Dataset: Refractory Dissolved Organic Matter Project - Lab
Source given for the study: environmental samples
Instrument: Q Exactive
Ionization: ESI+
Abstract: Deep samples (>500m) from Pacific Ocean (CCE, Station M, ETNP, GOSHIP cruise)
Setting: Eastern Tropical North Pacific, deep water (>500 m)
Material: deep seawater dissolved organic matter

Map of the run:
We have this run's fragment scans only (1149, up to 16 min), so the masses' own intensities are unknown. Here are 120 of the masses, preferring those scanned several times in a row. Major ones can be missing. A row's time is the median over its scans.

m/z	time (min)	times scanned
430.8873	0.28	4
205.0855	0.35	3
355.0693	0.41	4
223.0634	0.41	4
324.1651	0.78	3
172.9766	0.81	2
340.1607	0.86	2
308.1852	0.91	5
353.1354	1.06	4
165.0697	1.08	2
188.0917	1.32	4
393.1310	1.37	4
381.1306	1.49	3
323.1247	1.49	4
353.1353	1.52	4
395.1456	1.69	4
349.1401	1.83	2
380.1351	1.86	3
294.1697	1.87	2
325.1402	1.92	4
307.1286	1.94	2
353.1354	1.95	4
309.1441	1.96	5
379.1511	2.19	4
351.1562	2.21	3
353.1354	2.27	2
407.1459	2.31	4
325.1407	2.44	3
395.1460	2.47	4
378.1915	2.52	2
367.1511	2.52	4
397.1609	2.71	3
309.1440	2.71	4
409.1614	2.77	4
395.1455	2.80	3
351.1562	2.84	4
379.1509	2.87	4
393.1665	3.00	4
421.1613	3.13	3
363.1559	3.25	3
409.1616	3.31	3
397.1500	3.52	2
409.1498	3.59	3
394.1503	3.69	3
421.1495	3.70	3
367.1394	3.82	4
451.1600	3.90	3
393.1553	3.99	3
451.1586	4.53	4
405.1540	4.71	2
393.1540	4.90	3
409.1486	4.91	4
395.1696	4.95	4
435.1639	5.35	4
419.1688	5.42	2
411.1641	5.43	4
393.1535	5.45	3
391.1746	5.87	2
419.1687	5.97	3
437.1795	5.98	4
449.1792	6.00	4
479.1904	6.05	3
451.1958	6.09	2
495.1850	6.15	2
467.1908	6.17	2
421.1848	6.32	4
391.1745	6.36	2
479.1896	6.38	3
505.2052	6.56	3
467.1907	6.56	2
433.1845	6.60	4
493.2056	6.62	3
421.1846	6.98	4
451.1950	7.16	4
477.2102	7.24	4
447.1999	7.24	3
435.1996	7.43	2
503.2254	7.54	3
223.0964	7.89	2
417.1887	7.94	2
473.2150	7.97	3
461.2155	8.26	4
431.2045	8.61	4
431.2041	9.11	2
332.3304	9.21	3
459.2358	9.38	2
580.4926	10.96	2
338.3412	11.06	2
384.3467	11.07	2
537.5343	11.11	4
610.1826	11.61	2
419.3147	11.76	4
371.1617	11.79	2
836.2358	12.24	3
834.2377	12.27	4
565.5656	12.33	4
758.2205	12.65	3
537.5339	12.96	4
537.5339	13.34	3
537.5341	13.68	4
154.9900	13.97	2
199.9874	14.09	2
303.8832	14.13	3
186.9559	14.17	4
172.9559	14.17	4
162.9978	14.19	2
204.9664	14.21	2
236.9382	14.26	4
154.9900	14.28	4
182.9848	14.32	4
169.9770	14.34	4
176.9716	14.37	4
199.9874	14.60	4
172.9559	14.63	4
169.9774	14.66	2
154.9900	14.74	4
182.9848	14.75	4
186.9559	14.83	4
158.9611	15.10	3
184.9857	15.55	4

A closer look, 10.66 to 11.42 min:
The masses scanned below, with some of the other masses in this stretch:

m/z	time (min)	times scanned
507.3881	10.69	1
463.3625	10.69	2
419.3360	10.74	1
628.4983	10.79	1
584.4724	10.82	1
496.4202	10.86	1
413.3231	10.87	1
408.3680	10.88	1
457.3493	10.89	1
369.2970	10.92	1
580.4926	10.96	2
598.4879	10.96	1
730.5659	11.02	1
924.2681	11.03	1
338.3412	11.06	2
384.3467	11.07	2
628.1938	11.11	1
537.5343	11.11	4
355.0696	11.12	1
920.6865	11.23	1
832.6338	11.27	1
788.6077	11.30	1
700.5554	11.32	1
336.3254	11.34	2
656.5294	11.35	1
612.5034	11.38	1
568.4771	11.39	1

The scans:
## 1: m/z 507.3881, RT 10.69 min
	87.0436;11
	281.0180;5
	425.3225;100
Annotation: [M+H]+ of C27H54O8; a weak lead is CCCCCCCCCCCCCOCCOCCOCCOCCOCCOCCOC(C)=O or something close to it. This scan alone may not settle the call.
Peak formulas, by exact mass:
  m/z 87.0436 C4H7O2+
  m/z 425.3225 C25H45O5+

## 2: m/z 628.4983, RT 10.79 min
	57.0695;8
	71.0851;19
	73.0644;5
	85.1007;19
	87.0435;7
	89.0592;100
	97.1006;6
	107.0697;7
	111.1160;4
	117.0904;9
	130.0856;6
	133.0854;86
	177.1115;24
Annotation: Ion formula C32H70NO10+; adduct and structure open. Class: Organooxygen compounds.
Peak formulas, by exact mass:
  m/z 57.0695 C4H9+
  m/z 71.0851 C5H11+
  m/z 73.0644 C4H9O+
  m/z 85.1007 C6H13+
  m/z 87.0435 C4H7O2+
  m/z 89.0592 C4H9O2+
  m/z 97.1006 C7H13+
  m/z 107.0697 C4H11O3+
  m/z 111.1160 C8H15+
  m/z 117.0904 C6H13O2+
  m/z 133.0854 C6H13O3+
  m/z 177.1115 C8H17O4+

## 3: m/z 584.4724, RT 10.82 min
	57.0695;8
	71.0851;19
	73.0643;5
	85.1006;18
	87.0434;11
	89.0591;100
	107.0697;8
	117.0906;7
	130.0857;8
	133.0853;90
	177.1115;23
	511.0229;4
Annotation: Ion formula C30H66NO9+; adduct and structure open. Class: Organooxygen compounds.
Peak formulas, by exact mass:
  m/z 57.0695 C4H9+
  m/z 71.0851 C5H11+
  m/z 73.0643 C4H9O+
  m/z 85.1006 C6H13+
  m/z 87.0434 C4H7O2+
  m/z 89.0591 C4H9O2+
  m/z 107.0697 C4H11O3+
  m/z 117.0906 C6H13O2+
  m/z 133.0853 C6H13O3+
  m/z 177.1115 C8H17O4+

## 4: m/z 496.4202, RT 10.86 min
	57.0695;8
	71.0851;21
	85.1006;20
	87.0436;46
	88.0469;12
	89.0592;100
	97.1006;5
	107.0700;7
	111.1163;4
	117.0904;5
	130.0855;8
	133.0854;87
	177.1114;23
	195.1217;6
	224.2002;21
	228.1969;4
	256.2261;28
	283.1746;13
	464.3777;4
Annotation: Ion formula C26H58NO7+; adduct and structure open. Class: Organooxygen compounds.
Peak formulas, by exact mass:
  m/z 57.0695 C4H9+
  m/z 71.0851 C5H11+
  m/z 85.1006 C6H13+
  m/z 87.0436 C4H7O2+
  m/z 97.1006 C7H13+
  m/z 107.0700 C4H11O3+
  m/z 111.1163 C8H15+
  m/z 117.0904 C6H13O2+
  m/z 195.1217 C8H19O5+
  m/z 224.2002 C14H26NO+
  m/z 256.2261 C15H30NO2+
  m/z 283.1746 C12H27O7+

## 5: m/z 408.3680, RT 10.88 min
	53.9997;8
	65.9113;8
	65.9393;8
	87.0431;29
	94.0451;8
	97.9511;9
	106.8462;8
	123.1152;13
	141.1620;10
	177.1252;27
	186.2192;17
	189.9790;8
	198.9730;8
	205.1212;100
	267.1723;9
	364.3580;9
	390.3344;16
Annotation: Ion formula C22H50NO5+; adduct and structure open. This scan alone may not settle the call.

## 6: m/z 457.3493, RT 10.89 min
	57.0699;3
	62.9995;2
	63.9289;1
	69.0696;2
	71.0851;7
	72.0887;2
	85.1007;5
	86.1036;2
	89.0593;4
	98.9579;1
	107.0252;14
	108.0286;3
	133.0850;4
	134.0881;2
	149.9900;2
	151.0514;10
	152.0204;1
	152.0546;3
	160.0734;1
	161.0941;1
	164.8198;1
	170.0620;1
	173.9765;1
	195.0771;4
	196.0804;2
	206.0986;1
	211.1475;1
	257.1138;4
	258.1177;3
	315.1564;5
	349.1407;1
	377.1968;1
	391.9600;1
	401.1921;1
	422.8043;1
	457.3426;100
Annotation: Fragments with one fitting formula: 89.0593 C4H9O2+, 85.1007 C6H13+, 71.0851 C5H11+, 69.0696 C5H9+, 57.0699 C4H9+. Possible markers: 89.0593 (polyethylene glycol unit). Formula: undetermined. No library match.

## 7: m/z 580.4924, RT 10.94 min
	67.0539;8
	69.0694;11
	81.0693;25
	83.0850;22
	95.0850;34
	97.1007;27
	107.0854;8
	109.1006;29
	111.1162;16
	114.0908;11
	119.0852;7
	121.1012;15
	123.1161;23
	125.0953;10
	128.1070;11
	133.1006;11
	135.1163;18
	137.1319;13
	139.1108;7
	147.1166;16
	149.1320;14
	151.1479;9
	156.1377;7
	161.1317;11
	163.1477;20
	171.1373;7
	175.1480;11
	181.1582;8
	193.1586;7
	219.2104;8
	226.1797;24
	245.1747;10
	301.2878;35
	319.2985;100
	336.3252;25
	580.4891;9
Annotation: Ion formula probably C35H66NO5+.
Peak formulas, by exact mass:
  m/z 67.0539 C5H7+
  m/z 69.0694 C5H9+
  m/z 81.0693 C6H9+
  m/z 83.0850 C6H11+
  m/z 95.0850 C7H11+
  m/z 97.1007 C7H13+
  m/z 107.0854 C8H11+
  m/z 109.1006 C8H13+
  m/z 111.1162 C8H15+
  m/z 114.0908 C6H12NO+
  m/z 119.0852 C9H11+
  m/z 121.1012 C9H13+
  m/z 123.1161 C9H15+
  m/z 125.0953 C8H13O+
  m/z 128.1070 C7H14NO+
  m/z 133.1006 C10H13+
  m/z 135.1163 C10H15+
  m/z 137.1319 C10H17+
  m/z 139.1108 C9H15O+
  m/z 147.1166 C11H15+
  m/z 149.1320 C11H17+
  m/z 151.1479 C11H19+
  m/z 156.1377 C9H18NO+
  m/z 161.1317 C12H17+
  m/z 163.1477 C12H19+
  m/z 171.1373 C10H19O2+
  m/z 175.1480 C13H19+
  m/z 181.1582 C12H21O+
  m/z 193.1586 C13H21O+
  m/z 219.2104 C16H27+
  m/z 226.1797 C13H24NO2+
  m/z 245.1747 C13H25O4+
  m/z 301.2878 C22H37+
  m/z 319.2985 C22H39O+
  m/z 336.3252 C22H42NO+
  m/z 580.4891 precursor

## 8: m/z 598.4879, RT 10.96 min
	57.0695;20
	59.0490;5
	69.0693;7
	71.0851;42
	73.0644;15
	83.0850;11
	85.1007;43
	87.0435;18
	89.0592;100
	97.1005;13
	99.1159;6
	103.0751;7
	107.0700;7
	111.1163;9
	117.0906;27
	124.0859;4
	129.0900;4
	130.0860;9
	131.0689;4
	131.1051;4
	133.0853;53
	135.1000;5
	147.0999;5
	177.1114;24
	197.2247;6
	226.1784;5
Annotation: Ion formula C31H68NO9+; adduct and structure open. Class: Organooxygen compounds.
Peak formulas, by exact mass:
  m/z 57.0695 C4H9+
  m/z 59.0490 C3H7O+
  m/z 69.0693 C5H9+
  m/z 71.0851 C5H11+
  m/z 73.0644 C4H9O+
  m/z 83.0850 C6H11+
  m/z 85.1007 C6H13+
  m/z 87.0435 C4H7O2+
  m/z 97.1005 C7H13+
  m/z 99.1159 C7H15+
  m/z 103.0751 C5H11O2+
  m/z 107.0700 C4H11O3+
  m/z 111.1163 C8H15+
  m/z 117.0906 C6H13O2+
  m/z 129.0900 C7H13O2+
  m/z 131.0689 C6H11O3+
  m/z 131.1051 C7H15O2+
  m/z 197.2247 C14H29+
  m/z 226.1784 C13H24NO2+

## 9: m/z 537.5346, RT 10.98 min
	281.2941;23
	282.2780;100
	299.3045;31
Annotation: Likely N-[2-(hexadecanoylamino)ethyl]hexadecanamide, CCCCCCCCCCCCCCCC(=O)NCCNC(=O)CCCCCCCCCCCCCCC or a close isomer (C34H68N2O2, [M+H]+). Class: Fatty Acyls.
Peak formulas, by exact mass:
  m/z 281.2941 C18H37N2+
  m/z 282.2780 C18H36NO+
  m/z 299.3045 C18H39N2O+

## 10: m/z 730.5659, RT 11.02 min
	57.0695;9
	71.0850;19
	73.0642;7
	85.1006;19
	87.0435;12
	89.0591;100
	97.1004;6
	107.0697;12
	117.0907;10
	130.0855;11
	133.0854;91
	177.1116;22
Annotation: [M+NH4]+ of C37H76O12; a weak lead is CCCCCCCCCCCCCCCOCCOCCOCCOCCOCCOCCOCCOCCOCCOCCOCCO or something close to it. Class: Organooxygen compounds.
Peak formulas, by exact mass:
  m/z 57.0695 C4H9+
  m/z 71.0850 C5H11+
  m/z 73.0642 C4H9O+
  m/z 85.1006 C6H13+
  m/z 87.0435 C4H7O2+
  m/z 89.0591 C4H9O2+
  m/z 97.1004 C7H13+
  m/z 107.0697 C4H11O3+
  m/z 117.0907 C6H13O2+
  m/z 133.0854 C6H13O3+
  m/z 177.1116 C8H17O4+

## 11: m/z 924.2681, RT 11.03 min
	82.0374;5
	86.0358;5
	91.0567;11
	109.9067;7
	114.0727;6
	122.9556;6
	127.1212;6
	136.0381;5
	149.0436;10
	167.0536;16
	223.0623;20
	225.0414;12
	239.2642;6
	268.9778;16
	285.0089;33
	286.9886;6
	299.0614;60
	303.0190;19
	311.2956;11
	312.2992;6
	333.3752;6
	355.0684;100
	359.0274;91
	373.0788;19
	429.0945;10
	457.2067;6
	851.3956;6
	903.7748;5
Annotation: Likely siloxane background ion.

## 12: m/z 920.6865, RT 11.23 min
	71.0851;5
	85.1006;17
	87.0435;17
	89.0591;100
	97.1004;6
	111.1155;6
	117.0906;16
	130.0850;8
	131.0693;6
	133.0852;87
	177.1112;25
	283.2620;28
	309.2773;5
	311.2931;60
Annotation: [M+NH4]+ of C46H94O16; a weak lead is CCCCCCCCCCCCCCCCOCCOCCOCCOCCOCCOCCOCCOCCOCCOCCOCCOCCOCCOCCOCCO or something close to it. Class: Organooxygen compounds.
Peak formulas, by exact mass:
  m/z 71.0851 C5H11+
  m/z 85.1006 C6H13+
  m/z 87.0435 C4H7O2+
  m/z 89.0591 C4H9O2+
  m/z 97.1004 C7H13+
  m/z 111.1155 C8H15+
  m/z 117.0906 C6H13O2+
  m/z 131.0693 C6H11O3+
  m/z 133.0852 C6H13O3+
  m/z 177.1112 C8H17O4+
  m/z 283.2620 C18H35O2+
  m/z 309.2773 C20H37O2+
  m/z 311.2931 C20H39O2+
Candidates for C46H94O16 [M+NH4]+, with the chance of each:
  CCCCCCCCCCCCCCCCOCCOCCOCCOCCOCCOCCOCCOCCOCCOCCOCCOCCOCCOCCOCCO: 37%
  not listed: 63%

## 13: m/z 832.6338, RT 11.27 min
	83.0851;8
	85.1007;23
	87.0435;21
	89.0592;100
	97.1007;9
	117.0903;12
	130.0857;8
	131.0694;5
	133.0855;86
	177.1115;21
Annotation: Ion C42H90NO14+, likely [M+NH4]+ of C42H86O14; structure open. Class: Organooxygen compounds.
Peak formulas, by exact mass:
  m/z 83.0851 C6H11+
  m/z 85.1007 C6H13+
  m/z 87.0435 C4H7O2+
  m/z 89.0592 C4H9O2+
  m/z 97.1007 C7H13+
  m/z 117.0903 C6H13O2+
  m/z 131.0694 C6H11O3+
  m/z 133.0855 C6H13O3+
  m/z 177.1115 C8H17O4+

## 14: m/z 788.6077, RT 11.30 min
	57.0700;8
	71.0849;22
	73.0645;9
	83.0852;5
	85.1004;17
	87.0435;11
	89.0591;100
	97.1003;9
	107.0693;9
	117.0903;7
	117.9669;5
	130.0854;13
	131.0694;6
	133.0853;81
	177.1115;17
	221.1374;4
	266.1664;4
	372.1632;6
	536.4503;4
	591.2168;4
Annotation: Ion C40H86NO13+, likely [M+NH4]+ of C40H82O13; structure open. Class: Organooxygen compounds.
Peak formulas, by exact mass:
  m/z 57.0700 C4H9+
  m/z 71.0849 C5H11+
  m/z 73.0645 C4H9O+
  m/z 83.0852 C6H11+
  m/z 85.1004 C6H13+
  m/z 87.0435 C4H7O2+
  m/z 89.0591 C4H9O2+
  m/z 97.1003 C7H13+
  m/z 107.0693 C4H11O3+
  m/z 117.0903 C6H13O2+
  m/z 131.0694 C6H11O3+
  m/z 133.0853 C6H13O3+
  m/z 177.1115 C8H17O4+
  m/z 221.1374 C10H21O5+
  m/z 536.4503 C29H62NO7+

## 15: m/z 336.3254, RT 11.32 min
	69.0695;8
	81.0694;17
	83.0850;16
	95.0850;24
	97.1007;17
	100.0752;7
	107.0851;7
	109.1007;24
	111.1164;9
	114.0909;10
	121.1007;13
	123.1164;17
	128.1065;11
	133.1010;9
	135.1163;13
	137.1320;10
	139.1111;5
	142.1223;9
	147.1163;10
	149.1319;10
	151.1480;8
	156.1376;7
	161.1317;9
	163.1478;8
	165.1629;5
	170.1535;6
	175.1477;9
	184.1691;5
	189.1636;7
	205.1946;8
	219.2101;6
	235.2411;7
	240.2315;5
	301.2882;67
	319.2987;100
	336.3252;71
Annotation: Ion formula C22H42NO+; adduct and structure open.
Peak formulas, by exact mass:
  m/z 69.0695 C5H9+
  m/z 81.0694 C6H9+
  m/z 83.0850 C6H11+
  m/z 95.0850 C7H11+
  m/z 97.1007 C7H13+
  m/z 100.0752 C5H10NO+
  m/z 107.0851 C8H11+
  m/z 109.1007 C8H13+
  m/z 111.1164 C8H15+
  m/z 114.0909 C6H12NO+
  m/z 121.1007 C9H13+
  m/z 123.1164 C9H15+
  m/z 128.1065 C7H14NO+
  m/z 133.1010 C10H13+
  m/z 135.1163 C10H15+
  m/z 137.1320 C10H17+ (C12H25NO lost)
  m/z 139.1111 C9H15O+ (C13H27N lost)
  m/z 142.1223 C8H16NO+ (C14H26 lost)
  m/z 147.1163 C11H15+
  m/z 149.1319 C11H17+ (C11H25NO lost)
  m/z 151.1480 C11H19+ (C11H23NO lost)
  m/z 156.1376 C9H18NO+ (C13H24 lost)
  m/z 161.1317 C12H17+
  m/z 163.1478 C12H19+ (C10H23NO lost)
  m/z 165.1629 C12H21+ (C10H21NO lost)
  m/z 170.1535 C10H20NO+ (C12H22 lost)
  m/z 175.1477 C13H19+
  m/z 184.1691 C11H22NO+ (C11H20 lost)
  m/z 205.1946 C15H25+ (C7H17NO lost)
  m/z 219.2101 C16H27+ (C6H15NO lost)
  m/z 235.2411 C17H31+ (C5H11NO lost)
  m/z 240.2315 C15H30NO+ (C7H12 lost)
  m/z 301.2882 C22H37+ (H2O + NH3 lost)
  m/z 319.2987 C22H39O+ (NH3 lost)
  m/z 336.3252 precursor

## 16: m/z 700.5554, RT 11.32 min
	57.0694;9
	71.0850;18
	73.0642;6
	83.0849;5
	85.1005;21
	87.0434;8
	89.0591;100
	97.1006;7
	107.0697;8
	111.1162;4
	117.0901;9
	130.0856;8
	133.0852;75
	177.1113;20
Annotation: Ion C36H78NO11+, likely [M+NH4]+ of C36H74O11; structure open. Class: Organooxygen compounds.
Peak formulas, by exact mass:
  m/z 57.0694 C4H9+
  m/z 71.0850 C5H11+
  m/z 73.0642 C4H9O+
  m/z 83.0849 C6H11+
  m/z 85.1005 C6H13+
  m/z 87.0434 C4H7O2+
  m/z 89.0591 C4H9O2+
  m/z 97.1006 C7H13+
  m/z 107.0697 C4H11O3+
  m/z 111.1162 C8H15+
  m/z 117.0901 C6H13O2+
  m/z 133.0852 C6H13O3+
  m/z 177.1113 C8H17O4+
Candidates for C36H74O11 [M+NH4]+, with the chance of each:
  CCCCCCCCCCCCCCCCOCCOCCOCCOCCOCCOCCOCCOCCOCCOCCO: 50%
  not listed: 50%

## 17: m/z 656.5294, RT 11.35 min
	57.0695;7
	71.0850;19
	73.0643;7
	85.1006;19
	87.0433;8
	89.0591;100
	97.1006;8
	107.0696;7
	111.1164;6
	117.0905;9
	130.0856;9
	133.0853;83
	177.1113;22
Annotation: [M+NH4]+ of C34H70O10; a weak lead is CCCCCCCCCCCCCCCCOCCOCCOCCOCCOCCOCCOCCOCCOCCO or something close to it. Class: Organooxygen compounds.
Peak formulas, by exact mass:
  m/z 57.0695 C4H9+
  m/z 71.0850 C5H11+
  m/z 73.0643 C4H9O+
  m/z 85.1006 C6H13+
  m/z 87.0433 C4H7O2+
  m/z 97.1006 C7H13+
  m/z 107.0696 C4H11O3+
  m/z 111.1164 C8H15+
  m/z 117.0905 C6H13O2+

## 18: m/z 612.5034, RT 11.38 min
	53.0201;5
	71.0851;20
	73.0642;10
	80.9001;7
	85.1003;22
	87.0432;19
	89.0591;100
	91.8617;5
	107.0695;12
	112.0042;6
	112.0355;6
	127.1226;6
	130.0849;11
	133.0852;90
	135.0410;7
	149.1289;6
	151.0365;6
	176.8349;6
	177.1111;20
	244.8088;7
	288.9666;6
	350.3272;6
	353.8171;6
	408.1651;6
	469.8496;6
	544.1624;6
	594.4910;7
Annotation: [M+NH4]+ of C32H66O9; a weak lead is CCCCCCCCCCCCCCCCOCCOCCOCCOCCOCCOCCOCCOCCO or something close to it. Class: Organooxygen compounds.
Peak formulas, by exact mass:
  m/z 71.0851 C5H11+
  m/z 73.0642 C4H9O+
  m/z 85.1003 C6H13+
  m/z 87.0432 C4H7O2+
  m/z 107.0695 C4H11O3+
  m/z 594.4910 C32H68NO8+ (H2O lost)

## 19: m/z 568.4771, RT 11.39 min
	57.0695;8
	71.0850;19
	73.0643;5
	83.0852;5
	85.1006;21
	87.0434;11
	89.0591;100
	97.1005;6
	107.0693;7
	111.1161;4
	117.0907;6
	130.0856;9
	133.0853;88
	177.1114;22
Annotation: [M+NH4]+ of C30H62O8; a weak lead is CCCCCCCCCCCCCCCCOCCOCCOCCOCCOCCOCCOCCO or something close to it. Class: Organooxygen compounds.
Peak formulas, by exact mass:
  m/z 57.0695 C4H9+
  m/z 71.0850 C5H11+
  m/z 73.0643 C4H9O+
  m/z 83.0852 C6H11+
  m/z 85.1006 C6H13+
  m/z 87.0434 C4H7O2+
  m/z 97.1005 C7H13+
  m/z 107.0693 C4H11O3+
  m/z 111.1161 C8H15+
  m/z 117.0907 C6H13O2+

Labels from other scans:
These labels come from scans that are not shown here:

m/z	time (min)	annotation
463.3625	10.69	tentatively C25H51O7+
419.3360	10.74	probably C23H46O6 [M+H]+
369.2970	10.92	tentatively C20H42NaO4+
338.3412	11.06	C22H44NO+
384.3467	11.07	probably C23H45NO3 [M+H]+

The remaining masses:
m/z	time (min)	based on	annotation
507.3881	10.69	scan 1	tentatively CCCCCCCCCCCCCOCCOCCOCCOCCOCCOCCOC(C)=O or an isomer, C27H54O8 [M+H]+, usually a lab contaminant
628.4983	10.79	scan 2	C32H70NO10+
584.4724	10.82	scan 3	C30H66NO9+
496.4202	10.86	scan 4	C26H58NO7+
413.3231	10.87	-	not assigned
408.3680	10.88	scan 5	probably C22H50NO5+
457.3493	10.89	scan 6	not assigned
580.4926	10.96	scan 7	tentatively C35H66NO5+
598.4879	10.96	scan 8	C31H68NO9+
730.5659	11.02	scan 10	tentatively CCCCCCCCCCCCCCCOCCOCCOCCOCCOCCOCCOCCOCCOCCOCCOCCO or an isomer, C37H76O12 [M+NH4]+, usually a lab contaminant
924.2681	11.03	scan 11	probably a siloxane background ion
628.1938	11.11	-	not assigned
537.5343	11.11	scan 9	likely N-[2-(hexadecanoylamino)ethyl]hexadecanamide or an isomer, C34H68N2O2 [M+H]+, usually a lab contaminant
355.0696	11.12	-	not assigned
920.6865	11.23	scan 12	tentatively CCCCCCCCCCCCCCCCOCCOCCOCCOCCOCCOCCOCCOCCOCCOCCOCCOCCOCCOCCOCCO or an isomer, C46H94O16 [M+NH4]+, usually a lab contaminant
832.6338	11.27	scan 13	probably C42H86O14 [M+NH4]+
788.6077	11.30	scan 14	probably C40H82O13 [M+NH4]+
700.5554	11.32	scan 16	probably C36H74O11 [M+NH4]+
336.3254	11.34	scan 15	C22H42NO+
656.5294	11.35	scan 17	tentatively CCCCCCCCCCCCCCCCOCCOCCOCCOCCOCCOCCOCCOCCOCCO or an isomer, C34H70O10 [M+NH4]+, usually a lab contaminant
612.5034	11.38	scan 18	tentatively CCCCCCCCCCCCCCCCOCCOCCOCCOCCOCCOCCOCCOCCO or an isomer, C32H66O9 [M+NH4]+, usually a lab contaminant
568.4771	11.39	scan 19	tentatively CCCCCCCCCCCCCCCCOCCOCCOCCOCCOCCOCCOCCO or an isomer, C30H62O8 [M+NH4]+, usually a lab contaminant